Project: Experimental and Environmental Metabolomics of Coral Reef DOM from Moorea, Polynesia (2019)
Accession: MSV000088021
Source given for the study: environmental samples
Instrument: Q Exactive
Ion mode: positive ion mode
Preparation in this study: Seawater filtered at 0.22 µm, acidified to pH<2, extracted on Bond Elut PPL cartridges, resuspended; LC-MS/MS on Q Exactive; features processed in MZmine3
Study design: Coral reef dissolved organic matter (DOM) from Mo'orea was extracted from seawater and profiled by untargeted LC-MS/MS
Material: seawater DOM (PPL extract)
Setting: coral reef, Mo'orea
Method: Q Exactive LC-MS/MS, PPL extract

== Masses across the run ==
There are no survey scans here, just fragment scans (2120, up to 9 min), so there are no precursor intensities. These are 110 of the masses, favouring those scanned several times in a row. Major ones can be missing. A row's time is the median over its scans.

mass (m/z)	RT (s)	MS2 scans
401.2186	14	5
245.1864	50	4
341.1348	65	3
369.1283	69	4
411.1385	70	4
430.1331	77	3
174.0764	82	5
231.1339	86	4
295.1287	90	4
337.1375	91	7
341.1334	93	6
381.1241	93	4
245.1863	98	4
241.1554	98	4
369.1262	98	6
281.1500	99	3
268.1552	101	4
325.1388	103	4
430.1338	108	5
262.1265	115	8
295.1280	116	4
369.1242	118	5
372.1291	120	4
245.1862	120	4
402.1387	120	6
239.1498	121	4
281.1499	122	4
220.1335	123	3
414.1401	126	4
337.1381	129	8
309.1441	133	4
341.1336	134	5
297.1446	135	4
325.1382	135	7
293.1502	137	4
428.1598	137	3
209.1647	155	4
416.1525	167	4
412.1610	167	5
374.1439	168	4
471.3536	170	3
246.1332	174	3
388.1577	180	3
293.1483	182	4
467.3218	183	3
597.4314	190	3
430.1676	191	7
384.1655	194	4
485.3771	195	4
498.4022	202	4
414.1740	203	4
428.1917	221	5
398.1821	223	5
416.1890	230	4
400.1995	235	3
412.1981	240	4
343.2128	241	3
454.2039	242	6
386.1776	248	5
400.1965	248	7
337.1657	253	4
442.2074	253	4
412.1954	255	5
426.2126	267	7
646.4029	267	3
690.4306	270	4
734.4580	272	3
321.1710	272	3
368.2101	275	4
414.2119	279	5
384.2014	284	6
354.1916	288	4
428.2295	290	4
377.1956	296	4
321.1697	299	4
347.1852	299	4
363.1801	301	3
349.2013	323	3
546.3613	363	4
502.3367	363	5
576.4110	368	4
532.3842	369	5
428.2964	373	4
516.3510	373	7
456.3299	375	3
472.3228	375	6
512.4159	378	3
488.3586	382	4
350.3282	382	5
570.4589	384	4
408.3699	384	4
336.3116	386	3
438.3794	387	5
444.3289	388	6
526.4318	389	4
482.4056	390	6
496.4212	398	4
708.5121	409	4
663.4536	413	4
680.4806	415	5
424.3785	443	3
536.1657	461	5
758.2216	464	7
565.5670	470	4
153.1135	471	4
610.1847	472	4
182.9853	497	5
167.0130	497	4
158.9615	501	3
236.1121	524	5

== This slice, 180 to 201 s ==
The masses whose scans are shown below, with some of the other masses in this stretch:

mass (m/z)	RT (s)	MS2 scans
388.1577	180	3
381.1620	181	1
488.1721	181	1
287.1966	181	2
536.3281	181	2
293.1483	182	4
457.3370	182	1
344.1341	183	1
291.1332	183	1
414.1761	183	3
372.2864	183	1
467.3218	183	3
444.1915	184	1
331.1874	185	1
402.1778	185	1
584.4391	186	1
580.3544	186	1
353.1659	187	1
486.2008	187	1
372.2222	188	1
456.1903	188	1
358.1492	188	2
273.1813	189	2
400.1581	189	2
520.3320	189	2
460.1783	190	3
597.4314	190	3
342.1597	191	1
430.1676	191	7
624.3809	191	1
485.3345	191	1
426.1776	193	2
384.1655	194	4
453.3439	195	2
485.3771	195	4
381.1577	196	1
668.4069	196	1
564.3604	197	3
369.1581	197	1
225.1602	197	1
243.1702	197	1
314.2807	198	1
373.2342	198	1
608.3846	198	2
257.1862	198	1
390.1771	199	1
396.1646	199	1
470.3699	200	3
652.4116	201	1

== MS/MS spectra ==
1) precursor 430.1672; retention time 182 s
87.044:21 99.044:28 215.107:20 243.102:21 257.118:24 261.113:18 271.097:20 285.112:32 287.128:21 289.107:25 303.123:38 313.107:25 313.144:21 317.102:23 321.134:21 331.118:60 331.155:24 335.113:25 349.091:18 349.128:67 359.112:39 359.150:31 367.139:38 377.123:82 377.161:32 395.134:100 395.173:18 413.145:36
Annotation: Small ions: 99.044 C5H7O2+, 87.044 C4H7O2+. Formula: undetermined. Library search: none.

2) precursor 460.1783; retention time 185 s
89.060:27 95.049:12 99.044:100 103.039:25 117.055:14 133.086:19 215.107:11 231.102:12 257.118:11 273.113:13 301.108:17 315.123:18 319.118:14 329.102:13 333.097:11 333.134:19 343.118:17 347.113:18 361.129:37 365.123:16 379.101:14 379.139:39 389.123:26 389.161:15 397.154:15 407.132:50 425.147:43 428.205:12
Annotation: Small ions: 133.086 C6H13O3+, 117.055 C5H9O3+, 103.039 C4H7O3+, 99.044 C5H7O2+, 95.049 C6H7O+, 89.060 C4H9O2+. Formula: undetermined. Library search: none.

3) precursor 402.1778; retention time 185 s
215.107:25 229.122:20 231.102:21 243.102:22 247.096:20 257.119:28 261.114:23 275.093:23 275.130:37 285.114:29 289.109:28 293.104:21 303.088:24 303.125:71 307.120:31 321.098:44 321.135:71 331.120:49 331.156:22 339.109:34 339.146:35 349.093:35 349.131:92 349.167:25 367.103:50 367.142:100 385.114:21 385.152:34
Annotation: Neutral losses: NH3 to 385.152, H2O + NH3 to 367.142. Formula: undetermined. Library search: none.

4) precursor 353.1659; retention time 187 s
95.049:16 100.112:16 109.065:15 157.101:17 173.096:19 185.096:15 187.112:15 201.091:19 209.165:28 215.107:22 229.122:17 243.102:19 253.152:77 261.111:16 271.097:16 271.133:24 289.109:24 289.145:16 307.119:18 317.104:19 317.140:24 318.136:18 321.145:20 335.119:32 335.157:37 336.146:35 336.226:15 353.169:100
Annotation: Small ions: 157.101 C12H13+, 109.065 C7H9O+, 100.112 C6H14N+, 95.049 C6H7O+. Formula: undetermined. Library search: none.

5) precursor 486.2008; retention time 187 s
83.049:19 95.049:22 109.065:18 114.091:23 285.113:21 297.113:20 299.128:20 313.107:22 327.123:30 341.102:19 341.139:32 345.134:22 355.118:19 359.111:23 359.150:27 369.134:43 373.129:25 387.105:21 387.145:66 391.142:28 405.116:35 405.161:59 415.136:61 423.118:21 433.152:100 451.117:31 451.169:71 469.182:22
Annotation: Small ions: 114.091 C6H12NO+, 109.065 C7H9O+, 95.049 C6H7O+, 83.049 C5H7O+. Formula: undetermined. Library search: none.

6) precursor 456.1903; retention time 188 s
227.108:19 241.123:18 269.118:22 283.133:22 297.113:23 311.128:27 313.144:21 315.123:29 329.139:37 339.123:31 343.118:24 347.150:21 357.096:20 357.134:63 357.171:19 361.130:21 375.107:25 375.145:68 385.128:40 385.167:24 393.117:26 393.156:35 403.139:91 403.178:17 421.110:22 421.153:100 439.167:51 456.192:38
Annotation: Neutral losses: H2O + NH3 to 421.153. Formula: undetermined. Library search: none.

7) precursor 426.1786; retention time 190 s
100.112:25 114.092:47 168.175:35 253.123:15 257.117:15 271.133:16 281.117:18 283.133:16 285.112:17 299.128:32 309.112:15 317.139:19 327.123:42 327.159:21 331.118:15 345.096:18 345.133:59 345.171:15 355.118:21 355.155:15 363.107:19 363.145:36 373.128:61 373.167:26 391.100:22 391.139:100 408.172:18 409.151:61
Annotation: Neutral losses: NH3 to 409.151. Small ions: 168.175 C11H22N+, 114.092 C6H12NO+, 100.112 C6H14N+. Formula: undetermined. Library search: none.

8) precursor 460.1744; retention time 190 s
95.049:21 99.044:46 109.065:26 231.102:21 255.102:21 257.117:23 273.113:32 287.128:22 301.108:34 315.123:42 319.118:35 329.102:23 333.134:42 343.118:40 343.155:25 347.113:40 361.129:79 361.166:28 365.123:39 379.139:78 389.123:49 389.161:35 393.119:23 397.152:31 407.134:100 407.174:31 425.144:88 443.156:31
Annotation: Small ions: 109.065 C7H9O+, 99.044 C5H7O2+, 95.049 C6H7O+. Formula: undetermined. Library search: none.

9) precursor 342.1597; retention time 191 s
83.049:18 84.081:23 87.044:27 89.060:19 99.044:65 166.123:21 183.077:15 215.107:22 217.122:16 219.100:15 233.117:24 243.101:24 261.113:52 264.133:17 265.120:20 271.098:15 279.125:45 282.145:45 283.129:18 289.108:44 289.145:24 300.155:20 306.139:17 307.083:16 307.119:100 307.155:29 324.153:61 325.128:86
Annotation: Neutral losses: 2 H2O to 306.139. Small ions: 99.044 C5H7O2+, 89.060 C4H9O2+, 87.044 C4H7O2+, 84.081 C5H10N+, 83.049 C5H7O+. Formula: undetermined. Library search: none.

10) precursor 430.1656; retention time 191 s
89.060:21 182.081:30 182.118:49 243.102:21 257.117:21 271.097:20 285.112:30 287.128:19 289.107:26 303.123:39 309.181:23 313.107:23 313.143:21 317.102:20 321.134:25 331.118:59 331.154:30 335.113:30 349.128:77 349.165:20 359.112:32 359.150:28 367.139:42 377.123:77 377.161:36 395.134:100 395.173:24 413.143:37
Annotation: Small ions: 89.060 C4H9O2+. Formula: undetermined. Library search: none.

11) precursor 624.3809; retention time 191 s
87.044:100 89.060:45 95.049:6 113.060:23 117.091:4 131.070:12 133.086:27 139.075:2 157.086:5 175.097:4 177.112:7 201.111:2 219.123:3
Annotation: Small ions: 133.086 C6H13O3+, 131.070 C6H11O3+, 113.060 C6H9O2+, 95.049 C6H7O+, 89.060 C4H9O2+, 87.044 C4H7O2+. Formula: undetermined. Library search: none.

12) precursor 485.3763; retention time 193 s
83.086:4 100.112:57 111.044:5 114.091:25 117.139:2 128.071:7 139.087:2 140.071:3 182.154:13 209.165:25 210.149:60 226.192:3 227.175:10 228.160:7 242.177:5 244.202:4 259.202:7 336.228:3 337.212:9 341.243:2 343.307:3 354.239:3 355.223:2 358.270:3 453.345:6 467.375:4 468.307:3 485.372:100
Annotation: Small ions: 128.071 C6H10NO2+, 114.091 C6H12NO+, 111.044 C6H7O2+, 100.112 C6H14N+, 83.086 C6H11+. Formula candidates: C27H53N2O3S+, score 0.18. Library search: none.

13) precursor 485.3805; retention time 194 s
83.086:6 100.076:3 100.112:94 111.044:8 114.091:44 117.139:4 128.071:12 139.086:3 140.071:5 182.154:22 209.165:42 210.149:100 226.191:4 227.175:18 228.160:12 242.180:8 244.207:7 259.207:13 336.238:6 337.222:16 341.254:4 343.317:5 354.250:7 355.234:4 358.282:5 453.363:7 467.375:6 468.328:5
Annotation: Small ions: 140.071 C7H10NO2+, 128.071 C6H10NO2+, 114.091 C6H12NO+, 111.044 C6H7O2+, 100.112 C6H14N+, 83.086 C6H11+. Formula: undetermined. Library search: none.

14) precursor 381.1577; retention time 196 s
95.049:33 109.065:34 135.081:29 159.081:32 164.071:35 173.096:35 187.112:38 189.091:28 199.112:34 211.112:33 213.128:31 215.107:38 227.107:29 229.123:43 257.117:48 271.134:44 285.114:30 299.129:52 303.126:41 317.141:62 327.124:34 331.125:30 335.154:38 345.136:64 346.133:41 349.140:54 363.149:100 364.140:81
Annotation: Neutral losses: 2 H2O to 345.136, CH2O2 + H2O to 317.141. Small ions: 135.081 C9H11O+, 109.065 C7H9O+, 95.049 C6H7O+. Formula: undetermined. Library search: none.

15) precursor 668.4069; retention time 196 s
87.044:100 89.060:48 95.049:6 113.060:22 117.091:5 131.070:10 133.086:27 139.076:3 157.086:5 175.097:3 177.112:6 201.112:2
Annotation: Small ions: 133.086 C6H13O3+, 131.070 C6H11O3+, 113.060 C6H9O2+, 95.049 C6H7O+, 89.060 C4H9O2+, 87.044 C4H7O2+. Formula: undetermined. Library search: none.

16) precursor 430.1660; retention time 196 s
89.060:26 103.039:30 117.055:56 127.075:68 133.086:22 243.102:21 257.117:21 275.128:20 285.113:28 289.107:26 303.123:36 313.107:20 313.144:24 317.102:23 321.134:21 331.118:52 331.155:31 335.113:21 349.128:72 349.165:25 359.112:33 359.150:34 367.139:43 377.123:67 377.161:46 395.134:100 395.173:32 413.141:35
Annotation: Small ions: 133.086 C6H13O3+, 127.075 C7H11O2+, 117.055 C5H9O3+, 103.039 C4H7O3+, 89.060 C4H9O2+. Formula: undetermined. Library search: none.

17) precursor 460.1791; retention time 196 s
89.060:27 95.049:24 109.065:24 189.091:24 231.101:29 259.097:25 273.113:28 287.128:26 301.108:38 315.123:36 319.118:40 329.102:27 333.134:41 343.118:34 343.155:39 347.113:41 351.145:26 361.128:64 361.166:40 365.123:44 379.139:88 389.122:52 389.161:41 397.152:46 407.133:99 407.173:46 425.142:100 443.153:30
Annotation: C20H30NO11+; most likely C20H26O11 as [M+NH4]+. No structure assigned.
Peak assignments: 407.133 C20H23O9+ loss of 2 H2O + NH3 | 389.122 C20H21O8+ | 379.139 C19H23O8+ | 365.123 C18H21O8+ | 361.128 C19H21O7+ | 351.145 C18H23O7+ | 347.113 C18H19O7+ | 343.118 C19H19O6+ | 333.134 C18H21O6+ | 329.102 C18H17O6+ | 319.118 C17H19O6+ | 315.123 C18H19O5+ | 301.108 C17H17O5+ | 287.128 C17H19O4+ | 231.101 C14H15O3+ | 189.091 C12H13O2+ | 109.065 C7H9O+ | 95.049 C6H7O+ | 89.060 C4H9O2+

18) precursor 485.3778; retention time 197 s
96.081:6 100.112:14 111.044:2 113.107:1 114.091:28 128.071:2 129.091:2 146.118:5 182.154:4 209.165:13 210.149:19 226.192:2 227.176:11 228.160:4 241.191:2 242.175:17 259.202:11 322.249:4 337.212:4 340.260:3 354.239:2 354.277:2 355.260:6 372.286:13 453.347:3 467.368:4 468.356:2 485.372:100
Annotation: Neutral losses: H2O to 467.368. Formula candidates: C27H53N2O3S+, score 0.88. The first would be C27H52N2O3S as [M+H]+. Under C27H53N2O3S+: fragments: 467.368 C27H51N2O2S+, 259.202 C13H27N2O3+, 242.175 C13H24NO3+, 241.191 C13H25N2O2+, 228.160 C12H22NO3+, 227.176 C12H23N2O2+, 210.149 C12H20NO2+, 209.165 C12H21N2O+, 182.154 C11H20NO+, 146.118 C7H16NO2+, 129.091 C7H13O2+, 128.071 C6H10NO2+, 114.091 C6H12NO+, 113.107 C6H13N2+, 111.044 C6H7O2+, 100.112 C6H14N+, 96.081 C6H10N+. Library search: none.

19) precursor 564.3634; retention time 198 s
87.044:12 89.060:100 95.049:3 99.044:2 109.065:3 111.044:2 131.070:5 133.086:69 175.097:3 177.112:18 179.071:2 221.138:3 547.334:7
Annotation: Small ions: 133.086 C6H13O3+, 89.060 C4H9O2+, 87.044 C4H7O2+. Formula: undetermined. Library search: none.

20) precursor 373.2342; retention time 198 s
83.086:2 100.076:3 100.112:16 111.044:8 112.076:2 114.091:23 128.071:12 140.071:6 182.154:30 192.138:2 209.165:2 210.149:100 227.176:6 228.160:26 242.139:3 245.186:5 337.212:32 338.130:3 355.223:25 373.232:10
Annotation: [M+H]+ of C18H32N2O6; a weak lead is O=C(O)CCCCC(=O)NCCCCCCNC(=O)CCCCC(=O)O or something close to it.
Peak assignments: 373.232 C18H33N2O6+ (precursor) | 355.223 C18H31N2O5+ loss of H2O | 337.212 C18H29N2O4+ loss of 2 H2O | 245.186 C12H25N2O3+ | 228.160 C12H22NO3+ | 227.176 C12H23N2O2+ | 210.149 C12H20NO2+ | 182.154 C11H20NO+ | 140.071 C7H10NO2+ | 128.071 C6H10NO2+ | 114.091 C6H12NO+ | 111.044 C6H7O2+ | 100.112 C6H14N+
Candidates for C18H32N2O6 [M+H]+, with the chance of each: O=C(O)CCCCC(=O)NCCCCCCNC(=O)CCCCC(=O)O (0.25) | something else (0.75)

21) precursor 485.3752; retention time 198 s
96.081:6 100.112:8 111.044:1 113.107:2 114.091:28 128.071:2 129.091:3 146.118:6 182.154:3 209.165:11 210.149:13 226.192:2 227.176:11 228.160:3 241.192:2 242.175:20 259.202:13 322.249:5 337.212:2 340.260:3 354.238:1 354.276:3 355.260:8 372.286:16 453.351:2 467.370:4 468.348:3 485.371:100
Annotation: Neutral losses: NH3 to 468.348. Small ions: 146.118 C7H16NO2+, 129.091 C7H13O2+, 128.071 C6H10NO2+, 114.091 C6H12NO+, 113.107 C6H13N2+, 111.044 C6H7O2+, 100.112 C6H14N+, 96.081 C6H10N+. Formula: undetermined. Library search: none.

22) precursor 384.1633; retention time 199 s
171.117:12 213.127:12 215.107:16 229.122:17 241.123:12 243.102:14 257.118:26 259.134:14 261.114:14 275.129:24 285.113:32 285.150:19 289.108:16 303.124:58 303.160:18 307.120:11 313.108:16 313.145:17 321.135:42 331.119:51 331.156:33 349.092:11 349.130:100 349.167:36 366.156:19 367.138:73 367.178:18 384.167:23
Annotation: Likely calcium adduct ion: CaC13H32N2O6S+.

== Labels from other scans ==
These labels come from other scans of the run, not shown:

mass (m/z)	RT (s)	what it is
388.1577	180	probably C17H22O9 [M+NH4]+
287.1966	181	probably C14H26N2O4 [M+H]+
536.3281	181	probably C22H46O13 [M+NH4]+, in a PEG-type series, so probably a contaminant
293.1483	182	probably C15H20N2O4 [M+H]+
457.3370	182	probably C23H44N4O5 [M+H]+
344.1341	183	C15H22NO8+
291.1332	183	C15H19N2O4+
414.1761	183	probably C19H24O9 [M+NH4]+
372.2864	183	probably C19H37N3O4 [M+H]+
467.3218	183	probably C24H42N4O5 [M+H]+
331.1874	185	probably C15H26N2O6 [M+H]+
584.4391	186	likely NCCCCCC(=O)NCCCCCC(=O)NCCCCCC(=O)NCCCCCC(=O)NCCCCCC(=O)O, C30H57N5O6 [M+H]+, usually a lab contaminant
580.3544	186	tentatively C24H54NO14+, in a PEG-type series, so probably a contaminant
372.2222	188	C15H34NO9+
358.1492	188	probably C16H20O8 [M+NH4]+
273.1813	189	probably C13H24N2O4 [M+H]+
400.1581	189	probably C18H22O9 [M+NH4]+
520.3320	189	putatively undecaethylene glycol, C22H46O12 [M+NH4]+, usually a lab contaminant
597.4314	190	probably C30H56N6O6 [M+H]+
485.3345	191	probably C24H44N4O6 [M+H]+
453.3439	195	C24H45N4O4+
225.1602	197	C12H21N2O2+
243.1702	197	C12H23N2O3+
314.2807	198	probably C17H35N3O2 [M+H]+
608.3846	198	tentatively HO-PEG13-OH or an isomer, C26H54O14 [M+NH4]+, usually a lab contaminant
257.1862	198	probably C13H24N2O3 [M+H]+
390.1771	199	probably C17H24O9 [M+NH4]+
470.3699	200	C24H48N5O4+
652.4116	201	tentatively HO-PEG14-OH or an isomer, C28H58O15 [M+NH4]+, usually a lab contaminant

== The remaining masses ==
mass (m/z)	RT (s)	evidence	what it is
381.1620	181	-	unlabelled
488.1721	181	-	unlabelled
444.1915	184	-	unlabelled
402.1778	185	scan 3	unlabelled
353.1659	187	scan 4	unlabelled
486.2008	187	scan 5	unlabelled
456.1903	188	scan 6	unlabelled
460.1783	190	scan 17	probably C20H26O11 [M+NH4]+
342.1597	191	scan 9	unlabelled
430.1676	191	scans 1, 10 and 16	unlabelled
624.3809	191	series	likely an ethoxylated polymer, in a series 44.026 Da apart in neutral mass
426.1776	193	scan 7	unlabelled
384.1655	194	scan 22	probably a calcium adduct ion
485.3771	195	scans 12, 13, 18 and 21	unlabelled
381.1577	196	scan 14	unlabelled
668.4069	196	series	likely an ethoxylated polymer, in a series 44.026 Da apart in neutral mass
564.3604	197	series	likely an ethoxylated polymer, in a series 44.026 Da apart in neutral mass
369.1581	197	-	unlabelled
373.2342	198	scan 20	tentatively O=C(O)CCCCC(=O)NCCCCCCNC(=O)CCCCC(=O)O or an isomer, C18H32N2O6 [M+H]+, usually a lab contaminant
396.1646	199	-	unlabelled